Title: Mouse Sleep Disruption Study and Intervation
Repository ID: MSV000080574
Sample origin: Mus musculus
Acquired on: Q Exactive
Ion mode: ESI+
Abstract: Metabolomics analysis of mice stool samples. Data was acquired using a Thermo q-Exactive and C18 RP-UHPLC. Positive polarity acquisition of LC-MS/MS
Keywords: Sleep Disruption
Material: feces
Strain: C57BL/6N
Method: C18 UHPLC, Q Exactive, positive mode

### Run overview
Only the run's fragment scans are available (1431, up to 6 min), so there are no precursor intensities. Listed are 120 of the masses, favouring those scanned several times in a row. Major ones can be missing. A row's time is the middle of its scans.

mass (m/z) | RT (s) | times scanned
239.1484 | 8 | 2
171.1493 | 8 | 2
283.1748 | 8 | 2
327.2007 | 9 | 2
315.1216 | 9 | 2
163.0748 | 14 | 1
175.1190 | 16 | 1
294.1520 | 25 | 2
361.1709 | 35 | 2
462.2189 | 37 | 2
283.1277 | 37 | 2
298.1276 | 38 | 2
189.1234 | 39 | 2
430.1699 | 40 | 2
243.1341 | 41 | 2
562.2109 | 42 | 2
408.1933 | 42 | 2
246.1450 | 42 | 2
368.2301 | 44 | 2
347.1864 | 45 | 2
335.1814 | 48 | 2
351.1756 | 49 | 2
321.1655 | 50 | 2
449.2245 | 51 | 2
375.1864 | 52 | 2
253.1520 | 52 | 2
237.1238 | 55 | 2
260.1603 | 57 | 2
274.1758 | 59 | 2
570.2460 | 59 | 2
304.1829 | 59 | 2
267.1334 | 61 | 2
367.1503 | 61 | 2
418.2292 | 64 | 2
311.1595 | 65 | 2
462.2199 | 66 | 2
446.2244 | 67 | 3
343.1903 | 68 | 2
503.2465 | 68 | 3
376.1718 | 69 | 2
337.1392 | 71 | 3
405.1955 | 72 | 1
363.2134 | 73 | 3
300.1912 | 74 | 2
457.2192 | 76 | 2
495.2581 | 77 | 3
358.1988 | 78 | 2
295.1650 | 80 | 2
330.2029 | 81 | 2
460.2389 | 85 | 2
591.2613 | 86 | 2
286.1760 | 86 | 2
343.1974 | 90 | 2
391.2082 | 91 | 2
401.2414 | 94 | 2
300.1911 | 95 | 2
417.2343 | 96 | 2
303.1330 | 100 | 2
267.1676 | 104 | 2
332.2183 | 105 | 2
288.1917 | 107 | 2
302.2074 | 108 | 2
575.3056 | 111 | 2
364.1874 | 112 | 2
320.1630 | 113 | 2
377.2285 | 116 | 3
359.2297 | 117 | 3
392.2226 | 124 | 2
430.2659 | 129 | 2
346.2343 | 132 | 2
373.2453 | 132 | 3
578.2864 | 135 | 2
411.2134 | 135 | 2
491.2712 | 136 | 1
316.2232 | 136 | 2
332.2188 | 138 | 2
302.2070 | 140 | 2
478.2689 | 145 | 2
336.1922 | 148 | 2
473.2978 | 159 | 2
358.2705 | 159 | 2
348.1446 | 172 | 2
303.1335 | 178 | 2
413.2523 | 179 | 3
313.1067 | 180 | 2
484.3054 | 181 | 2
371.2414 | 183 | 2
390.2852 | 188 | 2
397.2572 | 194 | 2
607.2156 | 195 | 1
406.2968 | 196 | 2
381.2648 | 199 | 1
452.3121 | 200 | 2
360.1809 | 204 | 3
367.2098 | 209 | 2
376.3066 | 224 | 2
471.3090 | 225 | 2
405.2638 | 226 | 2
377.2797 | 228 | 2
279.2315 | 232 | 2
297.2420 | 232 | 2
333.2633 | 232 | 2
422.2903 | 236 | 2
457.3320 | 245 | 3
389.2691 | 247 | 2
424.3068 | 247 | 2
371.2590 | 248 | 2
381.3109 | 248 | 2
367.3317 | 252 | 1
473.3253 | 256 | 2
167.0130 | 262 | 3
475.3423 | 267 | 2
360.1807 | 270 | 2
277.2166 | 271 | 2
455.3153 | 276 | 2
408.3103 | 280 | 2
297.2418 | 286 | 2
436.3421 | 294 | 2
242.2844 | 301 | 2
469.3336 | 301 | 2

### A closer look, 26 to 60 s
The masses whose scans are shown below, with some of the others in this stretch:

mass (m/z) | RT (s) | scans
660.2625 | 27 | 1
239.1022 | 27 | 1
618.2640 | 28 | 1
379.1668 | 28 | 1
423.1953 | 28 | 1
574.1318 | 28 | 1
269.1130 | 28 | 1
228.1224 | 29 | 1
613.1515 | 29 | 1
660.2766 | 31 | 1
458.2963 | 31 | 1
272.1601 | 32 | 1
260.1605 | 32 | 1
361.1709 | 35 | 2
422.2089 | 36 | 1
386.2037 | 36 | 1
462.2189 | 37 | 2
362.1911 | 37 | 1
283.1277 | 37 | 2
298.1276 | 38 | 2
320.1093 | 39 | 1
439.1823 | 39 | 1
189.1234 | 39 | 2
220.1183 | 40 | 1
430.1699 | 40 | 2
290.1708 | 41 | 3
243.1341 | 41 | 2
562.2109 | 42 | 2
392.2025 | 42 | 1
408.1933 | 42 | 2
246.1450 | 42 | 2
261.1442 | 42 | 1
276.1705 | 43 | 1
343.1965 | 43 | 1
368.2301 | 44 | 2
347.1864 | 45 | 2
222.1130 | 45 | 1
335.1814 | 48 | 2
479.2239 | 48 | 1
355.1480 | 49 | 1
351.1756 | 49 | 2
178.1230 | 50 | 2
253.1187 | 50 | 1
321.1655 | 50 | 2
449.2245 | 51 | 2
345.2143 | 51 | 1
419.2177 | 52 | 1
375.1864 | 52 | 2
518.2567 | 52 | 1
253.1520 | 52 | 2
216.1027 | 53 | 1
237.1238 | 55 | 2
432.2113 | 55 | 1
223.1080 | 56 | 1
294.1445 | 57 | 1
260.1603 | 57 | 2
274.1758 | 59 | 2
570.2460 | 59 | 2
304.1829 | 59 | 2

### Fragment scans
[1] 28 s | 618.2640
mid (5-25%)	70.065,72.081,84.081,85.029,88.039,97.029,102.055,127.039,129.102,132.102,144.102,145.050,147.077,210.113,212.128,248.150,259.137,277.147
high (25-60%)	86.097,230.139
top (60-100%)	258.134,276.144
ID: Ion formula probably C24H44NO17+. This scan alone may not settle the call. Confidence 0.74.

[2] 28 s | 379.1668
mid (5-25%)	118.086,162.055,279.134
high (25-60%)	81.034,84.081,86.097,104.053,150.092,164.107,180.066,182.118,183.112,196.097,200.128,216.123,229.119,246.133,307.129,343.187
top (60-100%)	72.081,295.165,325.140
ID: By mass alone: 118.086 C5H12NO2+, 86.097 C5H12N+, 84.081 C5H10N+, 72.081 C4H10N+.

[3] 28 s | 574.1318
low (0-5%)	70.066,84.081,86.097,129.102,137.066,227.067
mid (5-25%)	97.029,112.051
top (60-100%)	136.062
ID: Fragments: 136.062 C5H6N5+, 112.051 C4H6N3O+, 97.029 C5H5O2+. Likely formula C19H24N7O12P ([M+H]+, ion C19H25N7O12P+). Confidence 0.98.
Ranked candidates for C19H24N7O12P [M+H]+: Nc1ncnc2c1ncn2C1OC(CO)C(OP(=O)(O)OCC2OC(n3ccc(=O)[nH]c3=O)C(O)C2O)C1O (0.25) | Uridylyladenosine, Nc1ncnc2c1ncn2C1OC(COP(=O)(O)OC2C(CO)OC(n3ccc(=O)[nH]c3=O)C2O)C(O)C1O (0.17) | something else (0.58)

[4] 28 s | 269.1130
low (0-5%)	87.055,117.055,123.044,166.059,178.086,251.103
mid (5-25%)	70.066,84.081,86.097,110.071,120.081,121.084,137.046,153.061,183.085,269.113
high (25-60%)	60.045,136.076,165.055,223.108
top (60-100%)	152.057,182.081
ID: Losses from the precursor: CH2O2 to 223.108. Tentatively Ser-Tyr, NC(CO)C(=O)NC(Cc1ccc(O)cc1)C(=O)O or a related isomer (C12H16N2O5, [M+H]+). Confidence 0.68.

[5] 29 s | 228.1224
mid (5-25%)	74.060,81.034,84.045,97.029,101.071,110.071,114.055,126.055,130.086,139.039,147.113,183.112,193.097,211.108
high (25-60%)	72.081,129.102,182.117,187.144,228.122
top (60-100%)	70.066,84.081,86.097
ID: Losses from the precursor: CH2O2 to 182.117. Fragments: 86.097 C5H12N+, 84.081 C5H10N+, 70.066 C4H8N+. Ion formula probably C11H18NO4+. Confidence 0.59.

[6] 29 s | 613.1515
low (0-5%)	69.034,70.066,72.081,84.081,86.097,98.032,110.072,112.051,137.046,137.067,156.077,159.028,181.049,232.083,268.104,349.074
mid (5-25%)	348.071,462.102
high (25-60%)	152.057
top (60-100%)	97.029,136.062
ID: Fragments: 152.057 C5H6N5O+, 136.062 C5H6N5+, 110.072 C5H8N3+, 97.029 C5H5O2+. Likely formula C20H25N10O11P ([M+H]+, ion C20H26N10O11P+). Confidence 0.96.
Ranked candidates for C20H25N10O11P [M+H]+: Nc1nc2c(ncn2C2OC(CO)C(OP(=O)(O)OCC3OC(n4cnc5c(N)ncnc54)C(O)C3O)C2O)c(=O)[nH]1 (0.14) | Nc1nc2c(ncn2C2OC(CO)C(O)C2OP(=O)(O)OCC2OC(n3cnc4c(N)ncnc43)C(O)C2O)c(=O)[nH]1 (0.10) | Nc1nc2c(ncn2C2OC(COP(=O)(O)OC3C(CO)OC(n4cnc5c(N)ncnc54)C3O)C(O)C2O)c(=O)[nH]1 (0.08) | something else (0.68)

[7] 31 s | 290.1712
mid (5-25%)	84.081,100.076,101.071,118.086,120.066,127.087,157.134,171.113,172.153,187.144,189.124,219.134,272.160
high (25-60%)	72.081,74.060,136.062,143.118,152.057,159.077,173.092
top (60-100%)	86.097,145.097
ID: Assigned ions: 173.092 C7H13N2O3+, 145.097 C6H13N2O2+, 86.097 C5H12N+. Likely formula C12H23N3O5 ([M+H]+, ion C12H24N3O5+). Confidence 1.00.

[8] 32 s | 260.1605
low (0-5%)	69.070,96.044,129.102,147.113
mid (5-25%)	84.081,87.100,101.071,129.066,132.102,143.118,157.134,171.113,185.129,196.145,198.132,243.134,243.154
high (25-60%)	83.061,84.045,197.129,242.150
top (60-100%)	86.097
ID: Assigned ions: 242.150 C11H20N3O3+, 86.097 C5H12N+. Likely formula C11H21N3O4 ([M+H]+, ion C11H22N3O4+). Confidence 0.98.
Ranked candidates for C11H21N3O4 [M+H]+: Gln-Ile, CCC(C)C(NC(=O)C(N)CCC(N)=O)C(=O)O (0.10) | Gln-Leu, CC(C)CC(NC(=O)C(N)CCC(N)=O)C(=O)O (0.06) | something else (0.84)

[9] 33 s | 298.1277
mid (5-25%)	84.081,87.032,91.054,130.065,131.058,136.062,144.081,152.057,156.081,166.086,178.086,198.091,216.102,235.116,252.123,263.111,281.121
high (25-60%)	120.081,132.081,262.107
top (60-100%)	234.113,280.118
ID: Fragment formulas: 280.118 C14H18NO5+, 262.107 C14H16NO4+, 234.113 C13H16NO3+, 132.081 C9H10N+. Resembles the [M+H]+ spectrum of a known compound (O=CC(NC(Cc1ccccc1)C(=O)O)C(O)C(O)C(O)CO, m/z 328.1391); the precursor differs by -CH2O. Ion C14H20NO6+, neutral C14H19NO6. The formula is firmer than the structure.

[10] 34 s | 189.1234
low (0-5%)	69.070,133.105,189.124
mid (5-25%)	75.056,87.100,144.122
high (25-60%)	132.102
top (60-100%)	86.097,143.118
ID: Assigned product ions: 143.118 C7H15N2O+, 86.097 C5H12N+. Likely formula C8H16N2O3 ([M+H]+, ion C8H17N2O3+). Confidence 0.97.
Ranked candidates for C8H16N2O3 [M+H]+: Gly-Ile, CCC(C)C(NC(=O)CN)C(=O)O (0.15) | Gly-Leu, CC(C)CC(NC(=O)CN)C(=O)O (0.12) | something else (0.73)

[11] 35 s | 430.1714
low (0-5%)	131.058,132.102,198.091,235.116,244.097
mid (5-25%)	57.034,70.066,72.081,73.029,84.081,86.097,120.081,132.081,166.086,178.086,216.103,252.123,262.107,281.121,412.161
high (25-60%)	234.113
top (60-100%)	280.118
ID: Fragment formulas: 280.118 C14H18NO5+, 262.107 C14H16NO4+, 234.113 C13H16NO3+, 132.081 C9H10N+, 73.029 C3H5O2+, 70.066 C4H8N+. Likely formula C19H27NO10 ([M+H]+, ion C19H28NO10+). Confidence 0.98.

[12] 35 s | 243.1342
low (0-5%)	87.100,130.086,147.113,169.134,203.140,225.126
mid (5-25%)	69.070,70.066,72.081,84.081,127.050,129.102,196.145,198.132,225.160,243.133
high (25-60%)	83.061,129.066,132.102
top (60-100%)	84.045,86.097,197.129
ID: Level 3: related to the [M+H]+ ion of Pyroglutamylvaline, CC(C)C(NC(=O)C1CCC(=O)N1)C(=O)O, with +CH2 (+14.0157 Da). Likely C11H18N2O4, observed as [M+H]+. The formula is firmer than the structure.

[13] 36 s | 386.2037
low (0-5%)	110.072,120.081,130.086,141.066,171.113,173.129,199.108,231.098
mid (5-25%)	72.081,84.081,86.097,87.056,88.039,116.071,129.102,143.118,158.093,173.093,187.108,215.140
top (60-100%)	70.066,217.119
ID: By mass alone: 116.071 C5H10NO2+, 86.097 C5H12N+, 84.081 C5H10N+, 72.081 C4H10N+, 70.066 C4H8N+.

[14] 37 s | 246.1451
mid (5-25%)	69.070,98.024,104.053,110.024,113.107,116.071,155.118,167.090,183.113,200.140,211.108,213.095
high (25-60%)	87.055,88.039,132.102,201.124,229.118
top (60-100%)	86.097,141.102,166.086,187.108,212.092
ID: Assigned product ions: 187.108 C8H15N2O3+, 166.086 C9H12NO2+, 141.102 C7H13N2O+, 132.102 C6H14NO2+, 87.055 C3H7N2O+, 86.097 C5H12N+. Likely formula C10H19N3O4 ([M+H]+, ion C10H20N3O4+). Confidence 0.98. Likely class: Carboxylic acids and derivatives.
Ranked candidates for C10H19N3O4 [M+H]+: Asparaginyl-Isoleucine, CCC(C)C(NC(=O)C(N)CC(N)=O)C(=O)O (0.18) | Asn-Leu, CC(C)CC(NC(=O)C(N)CC(N)=O)C(=O)O (0.04) | something else (0.78)

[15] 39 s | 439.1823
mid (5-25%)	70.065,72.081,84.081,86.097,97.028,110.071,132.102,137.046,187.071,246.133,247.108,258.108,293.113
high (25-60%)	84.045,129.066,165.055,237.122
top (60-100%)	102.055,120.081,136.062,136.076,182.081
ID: Assigned product ions: 182.081 C9H12NO3+, 102.055 C4H8NO2+. Likely formula C19H26N4O8 ([M+H]+, ion C19H27N4O8+). Confidence 0.97.

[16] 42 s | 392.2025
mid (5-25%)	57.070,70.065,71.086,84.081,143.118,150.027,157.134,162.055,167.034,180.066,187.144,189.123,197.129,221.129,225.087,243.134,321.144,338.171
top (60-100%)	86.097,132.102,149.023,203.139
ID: The ion is C16H30N3O8+. This ion alone may not settle the call. Confidence 0.92.

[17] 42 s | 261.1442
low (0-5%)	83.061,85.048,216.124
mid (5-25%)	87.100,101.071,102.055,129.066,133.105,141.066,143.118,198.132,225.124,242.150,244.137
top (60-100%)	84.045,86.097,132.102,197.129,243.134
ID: Assigned product ions: 197.129 C10H17N2O2+, 132.102 C6H14NO2+, 86.097 C5H12N+. Likely formula C11H20N2O5 ([M+H]+, ion C11H21N2O5+). Confidence 0.99.
Ranked candidates for C11H20N2O5 [M+H]+: glutamylisoleucine, CCC(C)C(NC(=O)C(N)CCC(=O)O)C(=O)O (0.43) | Glu-Leu, CC(C)CC(NC(=O)C(N)CCC(=O)O)C(=O)O (0.03) | gamma-Glu-Ile, CCC(C)C(NC(=O)CCC(N)C(=O)O)C(=O)O (0.03) | something else (0.51)

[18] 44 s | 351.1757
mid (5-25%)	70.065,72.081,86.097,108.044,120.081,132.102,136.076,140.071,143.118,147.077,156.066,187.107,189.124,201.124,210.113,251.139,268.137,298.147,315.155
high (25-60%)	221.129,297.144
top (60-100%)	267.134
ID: Peaks explained: 297.144 C14H21N2O5+, 267.134 C13H19N2O4+, 221.129 C12H17N2O2+. Likely formula C14H26N2O8 ([M+H]+, ion C14H27N2O8+). Confidence 0.94. Likely class: Carboxylic acids and derivatives.

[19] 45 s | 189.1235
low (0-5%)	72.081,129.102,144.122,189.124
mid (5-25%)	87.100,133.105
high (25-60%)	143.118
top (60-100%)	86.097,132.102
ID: The ion is C8H17N2O3+. Confidence 1.00.

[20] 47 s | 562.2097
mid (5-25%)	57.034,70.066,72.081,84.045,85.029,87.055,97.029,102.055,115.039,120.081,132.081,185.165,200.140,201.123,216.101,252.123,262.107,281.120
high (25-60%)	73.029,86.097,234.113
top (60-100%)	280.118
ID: Assigned ions: 280.118 C14H18NO5+, 86.097 C5H12N+. Ion formula probably C24H36NO14+. Confidence 0.74.

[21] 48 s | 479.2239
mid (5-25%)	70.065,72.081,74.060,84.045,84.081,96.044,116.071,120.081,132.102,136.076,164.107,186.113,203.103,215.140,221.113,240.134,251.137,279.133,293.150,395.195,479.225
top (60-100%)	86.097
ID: By mass alone: 116.071 C5H10NO2+, 86.097 C5H12N+, 84.081 C5H10N+, 72.081 C4H10N+, 70.065 C4H8N+. Candidate ion formulas, none certain: C20H35N2O11+, score 0.26.

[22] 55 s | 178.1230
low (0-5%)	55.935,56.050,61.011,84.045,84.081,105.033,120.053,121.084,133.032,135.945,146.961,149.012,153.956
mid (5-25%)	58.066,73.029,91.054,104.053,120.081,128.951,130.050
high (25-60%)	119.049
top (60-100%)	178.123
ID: Assigned product ions: 119.049 C8H7O+, 91.054 C7H7+, 58.066 C3H8N+, 56.050 C3H6N+. The ion is C11H16NO+. Confidence 1.00.
Ranked candidates for C11H16NO [M]+: trimethyl(phenacyl)azanium, C[N+](C)(C)CC(=O)c1ccccc1 (0.42) | something else (0.58)

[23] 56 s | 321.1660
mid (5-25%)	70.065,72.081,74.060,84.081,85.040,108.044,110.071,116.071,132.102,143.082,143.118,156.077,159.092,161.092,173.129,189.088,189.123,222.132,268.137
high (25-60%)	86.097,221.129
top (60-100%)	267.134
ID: Peaks explained: 267.134 C13H19N2O4+, 221.129 C12H17N2O2+. Likely formula C13H24N2O7 ([M+H]+, ion C13H25N2O7+). Confidence 0.93.

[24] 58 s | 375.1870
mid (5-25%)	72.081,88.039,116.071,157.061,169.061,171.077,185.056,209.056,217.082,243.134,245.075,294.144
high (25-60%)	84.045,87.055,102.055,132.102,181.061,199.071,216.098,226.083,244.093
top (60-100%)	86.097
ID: Assigned ions: 102.055 C4H8NO2+, 86.097 C5H12N+. Likely formula C15H26N4O7 ([M+H]+, ion C15H27N4O7+). Confidence 0.99.
Ranked candidates for C15H26N4O7 [M+H]+: Asn-Glu-Ile, CCC(C)C(NC(=O)C(CCC(=O)O)NC(=O)C(N)CC(N)=O)C(=O)O (0.09) | Asn-Glu-Leu, CC(C)CC(NC(=O)C(CCC(=O)O)NC(=O)C(N)CC(N)=O)C(=O)O (0.06) | something else (0.85)

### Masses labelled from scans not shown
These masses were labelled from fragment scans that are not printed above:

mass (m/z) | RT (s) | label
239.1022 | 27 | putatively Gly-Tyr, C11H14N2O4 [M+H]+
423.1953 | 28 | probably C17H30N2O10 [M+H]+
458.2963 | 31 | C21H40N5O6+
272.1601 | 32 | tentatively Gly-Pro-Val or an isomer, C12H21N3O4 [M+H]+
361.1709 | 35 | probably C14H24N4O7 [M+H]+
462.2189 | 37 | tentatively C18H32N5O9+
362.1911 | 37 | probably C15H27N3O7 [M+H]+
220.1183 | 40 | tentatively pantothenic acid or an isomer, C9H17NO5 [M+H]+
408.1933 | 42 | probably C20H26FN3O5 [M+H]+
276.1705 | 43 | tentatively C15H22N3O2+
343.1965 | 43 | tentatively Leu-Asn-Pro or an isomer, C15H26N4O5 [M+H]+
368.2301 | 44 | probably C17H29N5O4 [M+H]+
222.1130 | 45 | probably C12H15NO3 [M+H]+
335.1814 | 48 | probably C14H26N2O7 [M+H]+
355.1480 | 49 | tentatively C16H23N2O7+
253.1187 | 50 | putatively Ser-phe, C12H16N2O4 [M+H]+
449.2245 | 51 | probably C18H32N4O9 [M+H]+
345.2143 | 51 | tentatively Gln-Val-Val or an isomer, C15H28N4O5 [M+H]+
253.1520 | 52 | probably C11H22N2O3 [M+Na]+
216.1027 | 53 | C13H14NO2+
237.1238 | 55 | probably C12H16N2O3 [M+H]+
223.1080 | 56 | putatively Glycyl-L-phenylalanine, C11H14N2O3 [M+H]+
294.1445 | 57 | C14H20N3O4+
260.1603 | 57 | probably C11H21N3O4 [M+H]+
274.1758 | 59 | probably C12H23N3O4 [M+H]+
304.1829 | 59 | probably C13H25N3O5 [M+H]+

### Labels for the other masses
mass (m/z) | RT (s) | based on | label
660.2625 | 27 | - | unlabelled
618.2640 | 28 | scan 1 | tentatively C24H44NO17+
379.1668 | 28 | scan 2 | unlabelled
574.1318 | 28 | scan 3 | probably C19H24N7O12P [M+H]+
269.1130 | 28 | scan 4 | tentatively Ser-Tyr or an isomer, C12H16N2O5 [M+H]+
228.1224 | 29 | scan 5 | tentatively C11H18NO4+
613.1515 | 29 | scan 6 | probably C20H25N10O11P [M+H]+
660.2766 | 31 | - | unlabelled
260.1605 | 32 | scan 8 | probably C11H21N3O4 [M+H]+
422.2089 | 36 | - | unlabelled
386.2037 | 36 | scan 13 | unlabelled
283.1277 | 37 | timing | probably [M+Na]+ of the molecule that gives 261.1442 (C11H20N2O5)
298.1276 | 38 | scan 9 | probably C14H19NO6 [M+H]+
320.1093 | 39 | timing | probably [M+Na]+ of the molecule that gives 298.1276 (C14H19NO6)
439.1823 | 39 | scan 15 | probably C19H26N4O8 [M+H]+
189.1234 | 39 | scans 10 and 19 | probably C8H16N2O3 [M+H]+
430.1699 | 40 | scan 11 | probably C19H27NO10 [M+H]+
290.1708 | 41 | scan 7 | probably C12H23N3O5 [M+H]+
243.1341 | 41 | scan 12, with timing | probably [M+H-H2O]+ of the molecule that gives 261.1442 (C11H20N2O5)
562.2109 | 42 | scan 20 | tentatively C24H36NO14+
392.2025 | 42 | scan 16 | probably C16H30N3O8+
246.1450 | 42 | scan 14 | probably C10H19N3O4 [M+H]+
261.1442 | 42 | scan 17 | probably C11H20N2O5 [M+H]+
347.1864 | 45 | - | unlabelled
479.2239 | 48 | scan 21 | unlabelled
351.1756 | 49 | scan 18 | probably C14H26N2O8 [M+H]+
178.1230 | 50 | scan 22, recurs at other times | C11H16NO+ (perhaps background, or a peak's tail)
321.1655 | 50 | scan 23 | probably C13H24N2O7 [M+H]+
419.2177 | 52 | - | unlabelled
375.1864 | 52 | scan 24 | probably C15H26N4O7 [M+H]+
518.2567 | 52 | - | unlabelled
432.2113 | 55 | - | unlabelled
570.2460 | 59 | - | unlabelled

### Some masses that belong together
- At 38 s, 2 masses probably come from one molecule, C14H19NO6: 298.1276 [M+H]+ and 320.1093 [M+Na]+.
- At 42 s, 3 masses probably come from one molecule, C11H20N2O5: 261.1442 [M+H]+, 283.1277 [M+Na]+ and 243.1341 [M+H-H2O]+.